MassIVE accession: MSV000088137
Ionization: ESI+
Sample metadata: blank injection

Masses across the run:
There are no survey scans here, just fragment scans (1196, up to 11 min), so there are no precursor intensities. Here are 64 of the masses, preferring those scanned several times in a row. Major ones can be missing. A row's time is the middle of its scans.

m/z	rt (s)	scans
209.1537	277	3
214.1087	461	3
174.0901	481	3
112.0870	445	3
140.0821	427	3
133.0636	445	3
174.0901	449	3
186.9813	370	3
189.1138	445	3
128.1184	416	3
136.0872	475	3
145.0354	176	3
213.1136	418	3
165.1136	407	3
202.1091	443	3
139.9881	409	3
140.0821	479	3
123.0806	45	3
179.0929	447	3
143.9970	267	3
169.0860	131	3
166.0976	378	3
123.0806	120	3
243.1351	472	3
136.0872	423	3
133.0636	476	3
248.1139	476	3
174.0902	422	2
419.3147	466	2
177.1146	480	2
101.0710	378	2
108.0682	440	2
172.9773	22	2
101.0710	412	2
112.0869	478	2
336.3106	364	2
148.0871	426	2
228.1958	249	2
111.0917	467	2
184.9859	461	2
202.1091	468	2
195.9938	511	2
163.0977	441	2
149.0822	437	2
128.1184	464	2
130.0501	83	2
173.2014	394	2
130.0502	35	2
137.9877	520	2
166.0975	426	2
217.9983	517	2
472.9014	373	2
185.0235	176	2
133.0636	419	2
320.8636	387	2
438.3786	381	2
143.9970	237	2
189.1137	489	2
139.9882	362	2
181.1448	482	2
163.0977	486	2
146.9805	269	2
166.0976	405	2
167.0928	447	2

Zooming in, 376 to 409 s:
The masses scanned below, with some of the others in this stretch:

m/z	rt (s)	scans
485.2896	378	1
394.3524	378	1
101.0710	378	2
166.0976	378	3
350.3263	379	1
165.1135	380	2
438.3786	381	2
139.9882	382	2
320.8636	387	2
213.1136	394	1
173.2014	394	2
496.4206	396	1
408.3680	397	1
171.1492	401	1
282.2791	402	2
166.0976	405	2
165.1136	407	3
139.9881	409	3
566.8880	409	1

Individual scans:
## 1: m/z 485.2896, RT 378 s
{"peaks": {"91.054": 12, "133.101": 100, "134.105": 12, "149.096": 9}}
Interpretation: Fragment formulas: 133.101 C10H13+, 91.054 C7H7+. C29H40O6, [M+H]+: CCCc1ccc(C2OC(C(O)CO)C3OC(c4ccc(CCC)cc4)OC(CCC)C3O2)cc1 or an isomer (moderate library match). Compound class: Benzenoids / Benzene and substituted derivatives.

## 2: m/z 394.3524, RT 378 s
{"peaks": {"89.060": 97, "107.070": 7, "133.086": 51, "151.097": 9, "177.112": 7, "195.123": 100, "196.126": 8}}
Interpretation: Assigned product ions: 195.123 C8H19O5+, 151.097 C6H15O4+, 107.070 C4H11O3+. Ion C21H48NO5+, likely [M+NH4]+ of C21H44O5; structure open. Likely class: Organooxygen compounds.
Candidates for C21H44O5 [M+NH4]+, with the chance of each: 2-[2-[2-(2-tridecoxyethoxy)ethoxy]ethoxy]ethanol, CCCCCCCCCCCCCOCCOCCOCCOCCO 0.13 | 2-[2-[2-(2-tridecan-7-yloxyethoxy)ethoxy]ethoxy]ethanol, CCCCCCC(CCCCCC)OCCOCCOCCOCCO 0.06 | CCCCCCCCCCCC(C)OCCOCCOCCOCCO (in silico) 0.04 | something else 0.77

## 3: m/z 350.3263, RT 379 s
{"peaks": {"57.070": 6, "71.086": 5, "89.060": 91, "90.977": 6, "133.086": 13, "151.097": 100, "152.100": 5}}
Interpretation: Fragment formulas: 151.097 C6H15O4+, 71.086 C5H11+, 57.070 C4H9+. Ion C19H44NO4+, likely [M+NH4]+ of C19H40O4; structure open. Likely class: Organooxygen compounds.
Candidates for C19H40O4 [M+NH4]+, with the chance of each: 2-[2-(2-tridecoxyethoxy)ethoxy]ethanol, CCCCCCCCCCCCCOCCOCCOCCO 0.50 | 2-[2-(2-tridecan-2-yloxyethoxy)ethoxy]ethanol, CCCCCCCCCCCC(C)OCCOCCOCCO 0.09 | something else 0.41

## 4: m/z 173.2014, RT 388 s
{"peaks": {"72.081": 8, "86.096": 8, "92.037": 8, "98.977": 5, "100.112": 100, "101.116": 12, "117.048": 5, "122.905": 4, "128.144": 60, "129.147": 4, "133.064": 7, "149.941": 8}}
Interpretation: Fragment formulas: 128.144 C8H18N+, 100.112 C6H14N+. Ion C10H25N2+, likely [M+H]+ of C10H24N2; structure open. Likely class: Organonitrogen compounds.

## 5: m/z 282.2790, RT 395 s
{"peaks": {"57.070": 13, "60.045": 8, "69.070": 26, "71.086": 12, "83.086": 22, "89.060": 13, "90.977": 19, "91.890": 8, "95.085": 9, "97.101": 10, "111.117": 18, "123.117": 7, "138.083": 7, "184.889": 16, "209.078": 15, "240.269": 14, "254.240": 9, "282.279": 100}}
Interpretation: Fragment formulas: 111.117 C8H15+, 83.086 C6H11+, 69.070 C5H9+. Composition C18H36NO+; not identified further.
Candidates, with the chance of each: N-[(E)-hexadec-2-enyl]acetamide, CCCCCCCCCCCCCC=CCNC(C)=O as [M+H]+ 0.16 | N-[(2S,3R)-3-hydroxyhexadecan-2-yl]acetamide, CCCCCCCCCCCCCC(O)C(C)NC(C)=O as [M+H-H2O]+ 0.04 | something else 0.80

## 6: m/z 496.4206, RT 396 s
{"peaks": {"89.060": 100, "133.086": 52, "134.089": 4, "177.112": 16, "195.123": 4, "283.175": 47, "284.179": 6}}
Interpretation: Assigned product ions: 283.175 C12H27O7+, 195.123 C8H19O5+. Ion C26H58NO7+, likely [M+NH4]+ of C26H54O7; structure open. Likely class: Organooxygen compounds.

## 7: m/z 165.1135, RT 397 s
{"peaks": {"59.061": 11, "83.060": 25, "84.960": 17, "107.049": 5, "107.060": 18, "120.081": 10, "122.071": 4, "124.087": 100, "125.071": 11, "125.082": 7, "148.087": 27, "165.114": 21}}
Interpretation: Assigned ions: 148.087 C8H10N3+, 124.087 C6H10N3+, 83.060 C4H7N2+. Composition C8H13N4+; not identified further.

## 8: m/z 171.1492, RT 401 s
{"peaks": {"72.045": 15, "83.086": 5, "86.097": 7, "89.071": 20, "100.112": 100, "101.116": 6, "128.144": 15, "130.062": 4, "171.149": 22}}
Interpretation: Assigned ions: 128.144 C8H18N+, 100.112 C6H14N+, 89.071 C3H9N2O+. Ion C9H19N2O+, likely [M+H]+ of C9H18N2O; structure open.
Candidates for C9H18N2O [M+H]+, with the chance of each: 3-amino-N-cyclohexylpropanamide, NCCC(=O)NC1CCCCC1 0.04 | 1-Cyclohexyl-3-ethylurea, CCNC(=O)NC1CCCCC1 0.04 | 2-amino-N-cyclohexylpropanamide, CC(N)C(=O)NC1CCCCC1 0.03 | something else 0.89

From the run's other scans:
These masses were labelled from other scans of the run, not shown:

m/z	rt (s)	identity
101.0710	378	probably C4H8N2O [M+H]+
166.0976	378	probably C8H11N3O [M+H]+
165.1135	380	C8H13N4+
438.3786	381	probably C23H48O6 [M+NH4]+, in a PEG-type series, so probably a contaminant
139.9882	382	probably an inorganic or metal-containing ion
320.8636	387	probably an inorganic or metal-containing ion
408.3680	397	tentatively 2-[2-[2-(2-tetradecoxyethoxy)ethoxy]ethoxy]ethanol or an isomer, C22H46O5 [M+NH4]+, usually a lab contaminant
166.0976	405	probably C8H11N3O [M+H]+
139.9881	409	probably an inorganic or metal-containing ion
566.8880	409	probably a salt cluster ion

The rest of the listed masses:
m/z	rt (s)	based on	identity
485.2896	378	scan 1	tentatively CCCc1ccc(C2OC(C(O)CO)C3OC(c4ccc(CCC)cc4)OC(CCC)C3O2)cc1 or an isomer, C29H40O6 [M+H]+
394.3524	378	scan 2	probably C21H44O5 [M+NH4]+, in a PEG-type series, so probably a contaminant
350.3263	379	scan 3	probably C19H40O4 [M+NH4]+, in a PEG-type series, so probably a contaminant
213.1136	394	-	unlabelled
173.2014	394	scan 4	probably C10H24N2 [M+H]+
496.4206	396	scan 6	probably C26H54O7 [M+NH4]+
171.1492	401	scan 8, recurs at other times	probably C9H18N2O [M+H]+ (perhaps background, or a peak's tail)
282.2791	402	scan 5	C18H36NO+
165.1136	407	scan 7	C8H13N4+